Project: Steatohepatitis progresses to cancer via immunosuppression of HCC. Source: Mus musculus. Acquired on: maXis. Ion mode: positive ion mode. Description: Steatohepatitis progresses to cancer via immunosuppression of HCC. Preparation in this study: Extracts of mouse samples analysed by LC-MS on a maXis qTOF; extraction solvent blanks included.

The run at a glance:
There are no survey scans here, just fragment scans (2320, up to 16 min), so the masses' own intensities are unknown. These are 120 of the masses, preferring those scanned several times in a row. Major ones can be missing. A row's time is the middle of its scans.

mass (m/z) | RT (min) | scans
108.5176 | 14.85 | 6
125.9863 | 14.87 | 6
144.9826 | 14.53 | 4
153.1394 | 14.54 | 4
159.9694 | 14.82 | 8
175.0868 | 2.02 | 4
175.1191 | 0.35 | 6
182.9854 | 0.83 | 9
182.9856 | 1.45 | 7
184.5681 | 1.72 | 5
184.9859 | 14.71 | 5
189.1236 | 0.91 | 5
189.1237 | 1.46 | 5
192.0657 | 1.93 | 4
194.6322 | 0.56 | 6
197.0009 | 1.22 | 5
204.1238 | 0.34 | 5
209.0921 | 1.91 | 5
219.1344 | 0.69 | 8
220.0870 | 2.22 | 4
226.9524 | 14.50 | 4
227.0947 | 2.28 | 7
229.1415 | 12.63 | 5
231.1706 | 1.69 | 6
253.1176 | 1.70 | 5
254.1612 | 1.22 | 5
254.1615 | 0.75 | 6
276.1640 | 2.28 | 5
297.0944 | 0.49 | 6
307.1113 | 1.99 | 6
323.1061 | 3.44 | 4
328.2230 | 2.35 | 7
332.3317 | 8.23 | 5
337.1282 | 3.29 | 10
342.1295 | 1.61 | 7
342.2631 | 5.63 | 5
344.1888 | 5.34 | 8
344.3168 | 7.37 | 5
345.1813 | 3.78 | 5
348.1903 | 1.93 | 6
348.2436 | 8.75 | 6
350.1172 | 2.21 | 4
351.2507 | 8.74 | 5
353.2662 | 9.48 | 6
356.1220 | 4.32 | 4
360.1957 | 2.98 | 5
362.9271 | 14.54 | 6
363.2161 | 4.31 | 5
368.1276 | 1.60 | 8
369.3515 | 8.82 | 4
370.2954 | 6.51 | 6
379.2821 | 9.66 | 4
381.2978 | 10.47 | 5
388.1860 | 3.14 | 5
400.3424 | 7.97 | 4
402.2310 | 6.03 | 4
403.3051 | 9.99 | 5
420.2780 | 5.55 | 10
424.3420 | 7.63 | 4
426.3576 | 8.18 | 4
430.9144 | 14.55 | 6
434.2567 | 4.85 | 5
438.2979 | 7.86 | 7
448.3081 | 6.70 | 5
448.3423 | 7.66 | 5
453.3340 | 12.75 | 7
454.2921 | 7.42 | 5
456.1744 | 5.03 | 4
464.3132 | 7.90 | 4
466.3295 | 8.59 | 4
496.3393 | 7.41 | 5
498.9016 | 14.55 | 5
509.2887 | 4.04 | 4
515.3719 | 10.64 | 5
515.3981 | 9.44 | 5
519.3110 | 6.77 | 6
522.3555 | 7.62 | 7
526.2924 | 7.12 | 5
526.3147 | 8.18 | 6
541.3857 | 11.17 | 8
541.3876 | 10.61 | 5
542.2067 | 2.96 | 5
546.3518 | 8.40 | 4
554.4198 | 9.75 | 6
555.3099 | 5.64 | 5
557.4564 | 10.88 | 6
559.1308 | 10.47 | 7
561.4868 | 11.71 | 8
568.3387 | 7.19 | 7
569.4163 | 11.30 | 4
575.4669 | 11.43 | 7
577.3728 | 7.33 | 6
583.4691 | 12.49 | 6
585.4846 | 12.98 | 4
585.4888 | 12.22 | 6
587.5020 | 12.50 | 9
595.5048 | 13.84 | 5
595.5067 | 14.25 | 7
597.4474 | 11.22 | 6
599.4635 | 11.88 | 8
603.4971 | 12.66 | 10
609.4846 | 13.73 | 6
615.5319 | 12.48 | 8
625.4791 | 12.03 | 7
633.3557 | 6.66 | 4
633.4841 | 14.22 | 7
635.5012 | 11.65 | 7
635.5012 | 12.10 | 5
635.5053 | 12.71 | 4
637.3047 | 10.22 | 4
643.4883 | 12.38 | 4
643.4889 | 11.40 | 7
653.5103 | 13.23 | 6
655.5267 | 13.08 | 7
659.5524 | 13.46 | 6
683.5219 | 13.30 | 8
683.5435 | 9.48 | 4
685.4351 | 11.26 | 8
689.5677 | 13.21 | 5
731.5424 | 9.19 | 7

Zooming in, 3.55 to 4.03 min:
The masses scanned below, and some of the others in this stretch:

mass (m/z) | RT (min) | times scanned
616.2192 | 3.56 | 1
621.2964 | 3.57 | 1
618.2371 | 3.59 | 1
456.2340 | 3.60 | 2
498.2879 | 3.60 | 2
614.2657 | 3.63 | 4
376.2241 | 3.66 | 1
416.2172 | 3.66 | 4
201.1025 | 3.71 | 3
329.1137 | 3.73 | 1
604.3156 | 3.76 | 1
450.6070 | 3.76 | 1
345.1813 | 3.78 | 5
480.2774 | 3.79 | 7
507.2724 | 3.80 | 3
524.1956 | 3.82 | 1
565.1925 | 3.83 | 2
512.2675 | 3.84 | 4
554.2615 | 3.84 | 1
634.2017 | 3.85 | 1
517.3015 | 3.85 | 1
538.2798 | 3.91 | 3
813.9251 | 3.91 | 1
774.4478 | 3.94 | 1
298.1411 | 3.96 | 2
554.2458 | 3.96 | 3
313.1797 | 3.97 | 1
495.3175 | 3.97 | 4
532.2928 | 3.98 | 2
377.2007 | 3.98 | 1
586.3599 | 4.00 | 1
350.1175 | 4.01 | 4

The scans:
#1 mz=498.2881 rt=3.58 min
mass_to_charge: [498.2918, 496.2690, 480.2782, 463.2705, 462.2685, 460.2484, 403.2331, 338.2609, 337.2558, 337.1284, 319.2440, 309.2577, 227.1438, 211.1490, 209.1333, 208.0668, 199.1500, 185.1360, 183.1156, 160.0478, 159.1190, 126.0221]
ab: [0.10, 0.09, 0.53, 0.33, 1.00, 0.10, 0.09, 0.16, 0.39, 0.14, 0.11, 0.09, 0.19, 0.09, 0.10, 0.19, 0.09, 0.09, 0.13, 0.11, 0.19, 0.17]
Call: Likely Taurocholic acid, CC(CCC(=O)NCCS(=O)(=O)O)C1CCC2C3C(O)CC4CC(O)CCC4(C)C3CC(O)C12C or a close isomer (C26H45NO7S, [M+H-H2O]+). (p = 0.80). Class: Steroids and steroid derivatives.
Peak assignments:
  126.0221: C2H8NO3S+
  159.1190: C9H19S+
  183.1156: C14H15+
  185.1360: C11H21S+
  209.1333: C16H17+
  403.2331: C24H35O3S+
  462.2685: C26H40NO4S+ loss of 2 H2O
  480.2782: C26H42NO5S+ loss of H2O
  498.2918: C26H44NO6S+ (precursor)
Possible structures (probability):
  Taurocholic acid, CC(CCC(=O)NCCS(=O)(=O)O)C1CCC2C3C(O)CC4CC(O)CCC4(C)C3CC(O)C12C as [M+H-H2O]+: 44%
  CC(CCC(=O)NCCS(=O)(=O)O)C1CCC2C3CCC4CC(O)CCC4(C)C3=CC(O)C12C as [M+H]+ (in silico): 3%
  not listed: 53%

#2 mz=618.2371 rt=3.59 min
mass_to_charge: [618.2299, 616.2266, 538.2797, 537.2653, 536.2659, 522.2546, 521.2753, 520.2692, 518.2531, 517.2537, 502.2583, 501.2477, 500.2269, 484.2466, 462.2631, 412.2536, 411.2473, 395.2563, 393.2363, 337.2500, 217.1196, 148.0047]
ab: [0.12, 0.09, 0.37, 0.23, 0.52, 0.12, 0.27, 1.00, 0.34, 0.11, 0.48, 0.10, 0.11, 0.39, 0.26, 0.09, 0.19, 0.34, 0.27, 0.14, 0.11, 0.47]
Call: Likely formula C26H45NO10S2 ([M+Na]+, ion C26H45NNaO10S2+). (p = 0.95). Class: Steroids and steroid derivatives.
Peak assignments:
  217.1196: C12H18NaO2+
  520.2692: C26H43NNaO6S+ loss of H2O4S
  536.2659: C26H43NNaO7S+ loss of H2O3S
  537.2653: C26H42NaO10+ loss of H3NS2
  538.2797: C26H45NNaO7S+ loss of SO3

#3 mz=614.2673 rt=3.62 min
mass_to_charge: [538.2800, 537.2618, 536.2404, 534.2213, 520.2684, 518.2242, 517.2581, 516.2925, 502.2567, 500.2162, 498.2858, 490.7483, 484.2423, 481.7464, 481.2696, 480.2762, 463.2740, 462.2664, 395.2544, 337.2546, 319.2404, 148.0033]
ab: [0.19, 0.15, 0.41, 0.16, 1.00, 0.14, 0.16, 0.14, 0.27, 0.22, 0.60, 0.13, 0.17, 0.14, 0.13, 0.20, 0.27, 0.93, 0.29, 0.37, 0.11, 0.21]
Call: Neutral losses: H3PO4 to 516.2925. Formula candidates: C29H45NO11P+, score 0.36; C35H40N3O5S+, score 0.10.

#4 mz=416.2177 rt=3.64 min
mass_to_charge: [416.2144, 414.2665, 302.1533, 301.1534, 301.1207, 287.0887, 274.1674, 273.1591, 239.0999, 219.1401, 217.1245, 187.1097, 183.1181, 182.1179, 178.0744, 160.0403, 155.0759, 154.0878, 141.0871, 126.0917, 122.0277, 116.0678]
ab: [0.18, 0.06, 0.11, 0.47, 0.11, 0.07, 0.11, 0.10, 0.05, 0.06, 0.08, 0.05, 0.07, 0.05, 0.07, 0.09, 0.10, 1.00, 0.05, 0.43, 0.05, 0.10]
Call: Likely formula C22H29N3O5 ([M+H]+, ion C22H30N3O5+). This scan alone may not settle the call. (p = 0.73).
Peak assignments:
  126.0917: C7H12NO+
  160.0403: C9H6NO2+
  182.1179: C10H16NO2+
  183.1181: C14H15+
  217.1245: C14H17O2+
  239.0999: C11H15N2O4+
  273.1591: C16H21N2O2+
  287.0887: C16H15O5+
  301.1534: C17H21N2O3+
  302.1533: C21H20NO+
  416.2144: C22H30N3O5+ (precursor)

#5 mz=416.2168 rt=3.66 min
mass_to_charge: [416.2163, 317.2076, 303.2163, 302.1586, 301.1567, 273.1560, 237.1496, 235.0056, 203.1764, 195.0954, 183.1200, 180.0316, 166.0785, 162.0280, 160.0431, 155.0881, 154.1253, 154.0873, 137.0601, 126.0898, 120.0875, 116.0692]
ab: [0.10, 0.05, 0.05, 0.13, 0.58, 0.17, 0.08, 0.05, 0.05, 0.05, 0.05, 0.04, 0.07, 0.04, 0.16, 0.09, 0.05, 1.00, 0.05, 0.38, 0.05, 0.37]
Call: Likely formula C22H29N3O5 ([M+H]+, ion C22H30N3O5+). This scan alone may not settle the call. (p = 0.72).
Peak assignments:
  116.0692: C5H10NO2+
  126.0898: C7H12NO+
  137.0601: C8H9O2+
  154.0873: C8H12NO2+
  162.0280: C7H4N3O2+
  195.0954: C6H15N2O5+
  203.1764: C10H23N2O2+
  237.1496: C14H21O3+
  317.2076: C20H29O3+ loss of C2HN3O2
  416.2163: C22H30N3O5+ (precursor)

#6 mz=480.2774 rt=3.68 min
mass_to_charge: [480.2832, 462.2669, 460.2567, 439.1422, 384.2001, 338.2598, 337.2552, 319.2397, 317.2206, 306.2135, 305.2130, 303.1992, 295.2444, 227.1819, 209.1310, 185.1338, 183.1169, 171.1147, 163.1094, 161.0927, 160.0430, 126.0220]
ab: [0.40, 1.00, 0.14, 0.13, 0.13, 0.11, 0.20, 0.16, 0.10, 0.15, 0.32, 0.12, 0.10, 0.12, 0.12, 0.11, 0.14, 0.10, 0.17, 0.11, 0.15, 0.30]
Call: Likely Taurocholic acid, CC(CCC(=O)NCCS(=O)(=O)O)C1CCC2C3C(O)CC4CC(O)CCC4(C)C3CC(O)C12C or a close isomer (C26H45NO7S, [M+H-2H2O]+). (p = 0.73).
Peak assignments:
  126.0220: C2H8NO3S+
  160.0430: C6H10NO2S+
  183.1169: C14H15+
  209.1310: C16H17+
  227.1819: C14H27S+
  303.1992: C16H31O3S+
  319.2397: C24H31+
  384.2001: C23H30NO2S+
  462.2669: C26H40NO4S+ loss of H2O

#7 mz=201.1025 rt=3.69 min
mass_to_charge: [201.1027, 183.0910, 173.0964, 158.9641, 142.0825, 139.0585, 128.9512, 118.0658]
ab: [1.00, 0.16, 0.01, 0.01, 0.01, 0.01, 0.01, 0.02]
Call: Likely formula C12H12N2O ([M+H]+, ion C12H13N2O+). (p = 0.87).
Peak assignments:
  118.0658: C8H8N+ loss of C4H5NO
  183.0910: C12H11N2+ loss of H2O
  201.1027: C12H13N2O+ (precursor)

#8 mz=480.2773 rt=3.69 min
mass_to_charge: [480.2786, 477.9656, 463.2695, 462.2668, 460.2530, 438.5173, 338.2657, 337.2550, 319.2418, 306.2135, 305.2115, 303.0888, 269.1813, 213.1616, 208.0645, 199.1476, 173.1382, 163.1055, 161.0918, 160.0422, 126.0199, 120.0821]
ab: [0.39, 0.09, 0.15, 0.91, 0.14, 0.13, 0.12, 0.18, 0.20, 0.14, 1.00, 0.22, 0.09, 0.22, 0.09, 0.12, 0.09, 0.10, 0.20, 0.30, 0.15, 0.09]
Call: Best ion formula, uncertain: C26H42NO5S+. (p = 0.69).
Peak assignments:
  120.0821: C8H10N+
  126.0199: C5H4NO3+
  160.0422: C6H10NO2S+
  199.1476: C15H19+
  208.0645: C7H14NO4S+
  213.1616: C16H21+
  338.2657: C20H36NO3+
  462.2668: C26H40NO4S+ loss of H2O
  480.2786: C26H42NO5S+ (precursor)

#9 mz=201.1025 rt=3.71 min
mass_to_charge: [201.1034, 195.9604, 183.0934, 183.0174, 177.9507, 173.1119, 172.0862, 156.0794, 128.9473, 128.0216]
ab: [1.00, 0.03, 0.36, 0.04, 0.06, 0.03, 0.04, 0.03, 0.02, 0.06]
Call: Likely formula C12H12N2O ([M+H]+, ion C12H13N2O+). (p = 0.72).
Peak assignments:
  156.0794: C11H10N+ loss of CH3NO
  183.0934: C12H11N2+ loss of H2O
  201.1034: C12H13N2O+ (precursor)

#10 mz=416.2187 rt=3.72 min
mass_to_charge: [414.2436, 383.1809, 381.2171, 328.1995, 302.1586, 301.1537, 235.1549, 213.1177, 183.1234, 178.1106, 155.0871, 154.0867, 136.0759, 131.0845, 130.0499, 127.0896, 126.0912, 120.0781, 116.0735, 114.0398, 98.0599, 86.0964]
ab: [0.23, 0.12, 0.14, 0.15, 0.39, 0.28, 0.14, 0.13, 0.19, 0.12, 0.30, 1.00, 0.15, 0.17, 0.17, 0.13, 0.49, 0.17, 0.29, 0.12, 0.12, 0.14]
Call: Likely formula C22H29N3O5 ([M+H]+, ion C22H30N3O5+). This scan alone may not settle the call. (p = 0.74).
Peak assignments:
  86.0964: C5H12N+
  98.0599: C5H8NO+
  126.0912: C7H12NO+
  130.0499: C5H8NO3+
  131.0845: C10H11+
  136.0759: C8H10NO+
  154.0867: C8H12NO2+
  155.0871: C12H11+
  235.1549: C11H23O5+
  301.1537: C17H21N2O3+
  328.1995: C19H26N3O2+ loss of C3H4O3

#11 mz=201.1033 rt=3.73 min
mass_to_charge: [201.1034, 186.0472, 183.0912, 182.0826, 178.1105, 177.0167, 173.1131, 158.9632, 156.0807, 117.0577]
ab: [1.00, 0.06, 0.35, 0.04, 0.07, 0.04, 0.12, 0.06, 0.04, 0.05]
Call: Best ion formula, uncertain: C12H13N2O+. (p = 0.72).
Peak assignments:
  156.0807: C11H10N+ loss of CH3NO
  183.0912: C12H11N2+ loss of H2O
  201.1034: C12H13N2O+ (precursor)
Possible structures for C12H12N2O [M+H]+ (probability):
  O=C1Nc2ccccc2C1=C1CCCN1: 26%
  not listed: 74%

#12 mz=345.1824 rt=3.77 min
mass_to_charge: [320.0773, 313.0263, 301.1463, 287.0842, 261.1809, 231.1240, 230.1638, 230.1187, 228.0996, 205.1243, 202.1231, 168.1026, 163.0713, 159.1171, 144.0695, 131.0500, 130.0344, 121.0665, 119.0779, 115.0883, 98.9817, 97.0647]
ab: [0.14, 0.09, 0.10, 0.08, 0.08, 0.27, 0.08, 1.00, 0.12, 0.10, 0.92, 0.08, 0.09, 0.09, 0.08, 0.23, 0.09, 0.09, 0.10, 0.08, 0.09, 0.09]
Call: Best ion formula, uncertain: C19H25N2O4+. (p = 0.69).
Peak assignments:
  97.0647: C6H9O+
  131.0500: C9H7O+
  159.1171: C12H15+
  163.0713: C5H11N2O4+
  168.1026: C9H14NO2+
  202.1231: C13H16NO+
  205.1243: C13H17O2+
  228.0996: C14H14NO2+
  230.1187: C14H16NO2+
  301.1463: C18H21O4+ loss of CH4N2

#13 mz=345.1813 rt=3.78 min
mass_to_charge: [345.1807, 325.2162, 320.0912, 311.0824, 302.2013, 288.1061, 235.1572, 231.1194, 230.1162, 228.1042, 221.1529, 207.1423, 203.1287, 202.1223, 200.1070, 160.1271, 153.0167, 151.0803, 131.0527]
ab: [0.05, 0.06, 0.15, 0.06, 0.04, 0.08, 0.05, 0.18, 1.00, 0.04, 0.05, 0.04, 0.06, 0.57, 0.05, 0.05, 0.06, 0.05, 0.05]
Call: Likely formula C19H24N2O4 ([M+H]+, ion C19H25N2O4+). This scan alone may not settle the call. (p = 0.77).
Peak assignments:
  153.0167: C7H5O4+
  200.1070: C13H14NO+
  202.1223: C13H16NO+
  221.1529: C14H21O2+
  230.1162: C14H16NO2+
  345.1807: C19H25N2O4+ (precursor)

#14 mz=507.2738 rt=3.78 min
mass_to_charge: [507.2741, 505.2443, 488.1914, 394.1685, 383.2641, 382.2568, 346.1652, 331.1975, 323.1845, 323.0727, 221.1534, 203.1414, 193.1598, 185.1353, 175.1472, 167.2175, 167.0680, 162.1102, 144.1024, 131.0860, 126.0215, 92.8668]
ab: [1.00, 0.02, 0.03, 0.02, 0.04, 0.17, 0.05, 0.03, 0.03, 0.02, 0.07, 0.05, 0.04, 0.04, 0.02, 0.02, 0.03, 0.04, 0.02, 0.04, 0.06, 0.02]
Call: Fragments with one fitting formula: 131.0860 C10H11+.

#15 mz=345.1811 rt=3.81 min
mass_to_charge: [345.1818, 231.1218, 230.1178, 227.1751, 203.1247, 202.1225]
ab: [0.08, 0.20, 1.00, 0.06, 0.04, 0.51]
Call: Likely formula C19H24N2O4 ([M+H]+, ion C19H25N2O4+). (p = 0.74).
Peak assignments:
  202.1225: C13H16NO+
  230.1178: C14H16NO2+
  345.1818: C19H25N2O4+ (precursor)
Possible structures for C19H24N2O4 [M+H]+ (probability):
  CC(C)C(NC(=O)C=Cc1ccccc1)C(=O)N1CCCC1C(=O)O: 16%
  O=C(O)C1CCCN1C(=O)C1CCCN1C(=O)CCc1ccccc1 (in silico): 7%
  not listed: 77%

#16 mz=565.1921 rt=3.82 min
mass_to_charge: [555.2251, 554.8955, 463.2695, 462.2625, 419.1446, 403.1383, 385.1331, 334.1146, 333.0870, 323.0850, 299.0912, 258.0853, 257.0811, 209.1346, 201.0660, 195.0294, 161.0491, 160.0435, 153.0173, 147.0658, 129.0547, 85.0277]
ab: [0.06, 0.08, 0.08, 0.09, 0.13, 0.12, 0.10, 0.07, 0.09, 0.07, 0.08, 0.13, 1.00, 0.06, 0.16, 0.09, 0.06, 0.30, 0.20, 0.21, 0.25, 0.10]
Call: Likely formula C27H32O13 ([M+H]+, ion C27H33O13+). (p = 0.83).
Peak assignments:
  85.0277: C4H5O2+
  129.0547: C6H9O3+
  147.0658: C6H11O4+
  153.0173: C7H5O4+
  195.0294: C9H7O5+
  257.0811: C15H13O4+
  299.0912: C17H15O5+
  323.0850: C8H19O13+
  385.1331: C14H25O12+
  403.1383: C21H23O8+
  419.1446: C25H23O6+
Possible structures for C27H32O13 [M+H]+ (probability):
  Pinocembrin 7-rhamnosylglucoside, CC1OC(OC2C(Oc3cc(O)c4c(c3)OC(c3ccccc3)CC4=O)OC(CO)C(O)C2O)C(O)C(O)C1O: 20%
  CC1OC(OCC2OC(Oc3cc(O)c4c(c3)OC(c3ccccc3)CC4=O)C(O)C(O)C2O)C(O)C(O)C1O: 19%
  CC1OC(OC2C(O)C(CO)OC(Oc3cc(O)c4c(c3)OC(c3ccccc3)CC4=O)C2O)C(O)C(O)C1O: 7%
  not listed: 54%

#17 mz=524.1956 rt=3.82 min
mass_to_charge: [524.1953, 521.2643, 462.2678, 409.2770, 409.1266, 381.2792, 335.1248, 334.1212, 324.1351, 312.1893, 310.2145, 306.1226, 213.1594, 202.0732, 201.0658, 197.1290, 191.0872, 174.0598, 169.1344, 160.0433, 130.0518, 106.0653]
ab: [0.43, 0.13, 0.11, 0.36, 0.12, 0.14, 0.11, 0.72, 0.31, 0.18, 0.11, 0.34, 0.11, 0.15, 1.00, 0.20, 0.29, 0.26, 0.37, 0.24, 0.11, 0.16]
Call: Fragments with one fitting formula: 106.0653 C7H8N+. Formula candidates: C27H31N3O6P+, score 0.09.

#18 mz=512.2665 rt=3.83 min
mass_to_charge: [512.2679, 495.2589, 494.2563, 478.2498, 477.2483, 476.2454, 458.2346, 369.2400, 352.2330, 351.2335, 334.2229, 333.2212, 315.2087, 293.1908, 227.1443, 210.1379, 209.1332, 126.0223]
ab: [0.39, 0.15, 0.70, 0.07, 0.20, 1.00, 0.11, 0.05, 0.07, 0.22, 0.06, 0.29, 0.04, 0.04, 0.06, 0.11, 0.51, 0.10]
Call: The ion is C26H42NO7S+. (p = 1.00).
Peak assignments:
  126.0223: C2H8NO3S+
  209.1332: C16H17+
  293.1908: C18H29OS+
  315.2087: C24H27+
  369.2400: C24H33O3+
  458.2346: C26H36NO4S+ loss of 3 H2O
  476.2454: C26H38NO5S+ loss of 2 H2O
  494.2563: C26H40NO6S+ loss of H2O
  512.2679: C26H42NO7S+ (precursor)

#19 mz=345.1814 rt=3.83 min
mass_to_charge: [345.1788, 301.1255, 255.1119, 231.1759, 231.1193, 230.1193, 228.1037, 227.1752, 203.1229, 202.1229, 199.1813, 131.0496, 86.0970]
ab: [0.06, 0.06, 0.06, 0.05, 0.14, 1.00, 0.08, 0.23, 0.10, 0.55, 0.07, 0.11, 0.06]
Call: Likely formula C19H24N2O4 ([M+H]+, ion C19H25N2O4+). (p = 0.71).
Peak assignments:
  86.0970: C5H12N+
  131.0496: C9H7O+
  202.1229: C13H16NO+
  228.1037: C14H14NO2+
  230.1193: C14H16NO2+
  231.1759: C16H23O+
  255.1119: C15H15N2O2+ loss of C4H10O2
  345.1788: C19H25N2O4+ (precursor)
Possible structures for C19H24N2O4 [M+H]+ (probability):
  CC(C)C(NC(=O)C=Cc1ccccc1)C(=O)N1CCCC1C(=O)O: 16%
  O=C(O)C1CCCN1C(=O)C1CCCN1C(=O)CCc1ccccc1 (in silico): 7%
  not listed: 77%

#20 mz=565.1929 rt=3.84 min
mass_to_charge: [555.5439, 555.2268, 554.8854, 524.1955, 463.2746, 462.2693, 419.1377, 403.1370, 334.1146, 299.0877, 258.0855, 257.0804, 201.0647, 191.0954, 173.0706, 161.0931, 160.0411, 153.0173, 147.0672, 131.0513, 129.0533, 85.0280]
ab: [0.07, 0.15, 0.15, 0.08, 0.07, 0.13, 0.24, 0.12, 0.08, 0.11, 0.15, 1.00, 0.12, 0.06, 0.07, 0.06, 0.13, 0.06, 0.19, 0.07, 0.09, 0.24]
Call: Likely formula C27H32O13 ([M+H]+, ion C27H33O13+). (p = 0.81).
Peak assignments:
  85.0280: C4H5O2+
  129.0533: C6H9O3+
  153.0173: C7H5O4+
  257.0804: C15H13O4+
  403.1370: C21H23O8+
  419.1377: C21H23O9+
Possible structures for C27H32O13 [M+H]+ (probability):
  CC1OC(OCC2OC(Oc3cc(O)c4c(c3)OC(c3ccccc3)CC4=O)C(O)C(O)C2O)C(O)C(O)C1O: 29%
  Pinocembrin 7-rhamnosylglucoside, CC1OC(OC2C(Oc3cc(O)c4c(c3)OC(c3ccccc3)CC4=O)OC(CO)C(O)C2O)C(O)C(O)C1O: 23%
  CC1OC(OC2C(O)C(CO)OC(Oc3cc(O)c4c(c3)OC(c3ccccc3)CC4=O)C2O)C(O)C(O)C1O: 7%
  not listed: 41%

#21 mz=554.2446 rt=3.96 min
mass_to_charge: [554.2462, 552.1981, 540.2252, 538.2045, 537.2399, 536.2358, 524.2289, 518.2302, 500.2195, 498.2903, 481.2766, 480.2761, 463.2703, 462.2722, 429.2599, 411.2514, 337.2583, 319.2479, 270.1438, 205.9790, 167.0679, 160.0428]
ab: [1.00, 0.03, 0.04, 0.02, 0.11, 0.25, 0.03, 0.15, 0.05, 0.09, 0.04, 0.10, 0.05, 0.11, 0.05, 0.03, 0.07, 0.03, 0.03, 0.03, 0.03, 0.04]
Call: Best formula C27H33FN7O3P as [M+H]+; not identified further.
Peak assignments:
  540.2252: C26H32FN7O3P+ loss of CH2
  554.2462: C27H34FN7O3P+ (precursor)

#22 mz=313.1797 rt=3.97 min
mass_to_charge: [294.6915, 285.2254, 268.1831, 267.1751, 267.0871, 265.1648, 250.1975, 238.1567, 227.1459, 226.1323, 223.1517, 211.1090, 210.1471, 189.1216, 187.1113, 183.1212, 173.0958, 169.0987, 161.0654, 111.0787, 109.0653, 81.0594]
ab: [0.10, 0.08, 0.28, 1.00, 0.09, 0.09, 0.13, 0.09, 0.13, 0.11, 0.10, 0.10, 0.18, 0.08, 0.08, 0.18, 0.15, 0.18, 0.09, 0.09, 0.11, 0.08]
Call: The ion is C20H25O3+. (p = 0.96).
Peak assignments:
  109.0653: C7H9O+
  111.0787: C7H11O+
  173.0958: C12H13O+
  187.1113: C13H15O+
  267.1751: C19H23O+ loss of CH2O2

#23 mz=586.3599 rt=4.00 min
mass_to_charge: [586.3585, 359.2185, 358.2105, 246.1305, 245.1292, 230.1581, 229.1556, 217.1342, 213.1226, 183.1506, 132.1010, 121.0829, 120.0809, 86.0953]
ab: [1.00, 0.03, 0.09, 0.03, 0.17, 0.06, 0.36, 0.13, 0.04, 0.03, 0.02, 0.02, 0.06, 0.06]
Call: Likely formula C31H47N5O6 ([M+H]+, ion C31H48N5O6+). (p = 0.90). Class: Polypeptides.
Peak assignments:
  86.0953: C5H12N+
  120.0809: C8H10N+
  132.1010: C6H14NO2+
  183.1506: C10H19N2O+
  213.1226: C10H17N2O3+
  217.1342: C13H17N2O+
  229.1556: C11H21N2O3+
  245.1292: C14H17N2O2+
  586.3585: C31H48N5O6+ (precursor)

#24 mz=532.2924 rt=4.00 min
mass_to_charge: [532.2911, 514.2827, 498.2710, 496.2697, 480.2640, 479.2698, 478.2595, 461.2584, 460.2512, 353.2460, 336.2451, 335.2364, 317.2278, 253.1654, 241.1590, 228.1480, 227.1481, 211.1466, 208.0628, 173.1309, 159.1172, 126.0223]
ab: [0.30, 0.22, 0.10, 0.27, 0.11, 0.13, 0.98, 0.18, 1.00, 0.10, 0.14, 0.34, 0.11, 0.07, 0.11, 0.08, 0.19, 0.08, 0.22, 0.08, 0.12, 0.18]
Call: Likely formula C26H45NO8S ([M+H]+, ion C26H46NO8S+). (p = 0.95). Class: Steroids and steroid derivatives.
Peak assignments:
  126.0223: C2H8NO3S+
  159.1172: C12H15+
  173.1309: C13H17+
  208.0628: C7H14NO4S+
  211.1466: C16H19+
  227.1481: C13H23OS+
  241.1590: C17H21O+
  253.1654: C11H25O6+
  353.2460: C24H33O2+
  460.2512: C26H38NO4S+
  461.2584: C23H41O7S+ loss of C3H5NO
  478.2595: C26H40NO5S+ loss of 3 H2O
  496.2697: C26H42NO6S+ loss of 2 H2O
  514.2827: C26H44NO7S+ loss of H2O
  532.2911: C26H46NO8S+ (precursor)

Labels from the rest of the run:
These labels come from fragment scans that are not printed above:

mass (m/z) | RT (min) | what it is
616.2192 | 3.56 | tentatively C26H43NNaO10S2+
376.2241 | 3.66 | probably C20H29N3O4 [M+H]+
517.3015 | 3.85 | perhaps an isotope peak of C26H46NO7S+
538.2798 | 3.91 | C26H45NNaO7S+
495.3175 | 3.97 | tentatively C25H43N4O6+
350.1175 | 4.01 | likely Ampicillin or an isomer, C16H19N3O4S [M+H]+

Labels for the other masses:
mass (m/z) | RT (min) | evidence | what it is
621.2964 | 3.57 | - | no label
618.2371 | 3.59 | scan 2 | probably C26H45NO10S2 [M+Na]+
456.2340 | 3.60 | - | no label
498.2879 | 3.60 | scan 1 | likely Taurocholic acid or an isomer, C26H45NO7S [M+H-H2O]+
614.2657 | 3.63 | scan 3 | no label
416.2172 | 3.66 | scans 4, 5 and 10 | probably C22H29N3O5 [M+H]+
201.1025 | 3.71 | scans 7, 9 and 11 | probably C12H12N2O [M+H]+
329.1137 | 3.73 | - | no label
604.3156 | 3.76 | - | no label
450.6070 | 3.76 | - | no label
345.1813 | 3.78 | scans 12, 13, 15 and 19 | probably C19H24N2O4 [M+H]+
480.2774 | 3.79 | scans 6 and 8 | likely Taurocholic acid or an isomer, C26H45NO7S [M+H-2H2O]+
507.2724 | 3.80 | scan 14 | no label
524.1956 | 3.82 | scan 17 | no label
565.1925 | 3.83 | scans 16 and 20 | probably C27H32O13 [M+H]+
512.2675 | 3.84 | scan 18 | C26H42NO7S+
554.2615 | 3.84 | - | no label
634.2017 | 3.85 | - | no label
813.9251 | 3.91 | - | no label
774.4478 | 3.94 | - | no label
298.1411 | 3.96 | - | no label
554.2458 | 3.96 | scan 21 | probably C27H33FN7O3P [M+H]+
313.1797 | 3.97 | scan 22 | C20H25O3+
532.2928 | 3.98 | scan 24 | probably C26H45NO8S [M+H]+
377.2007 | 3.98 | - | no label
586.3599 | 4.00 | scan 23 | probably C31H47N5O6 [M+H]+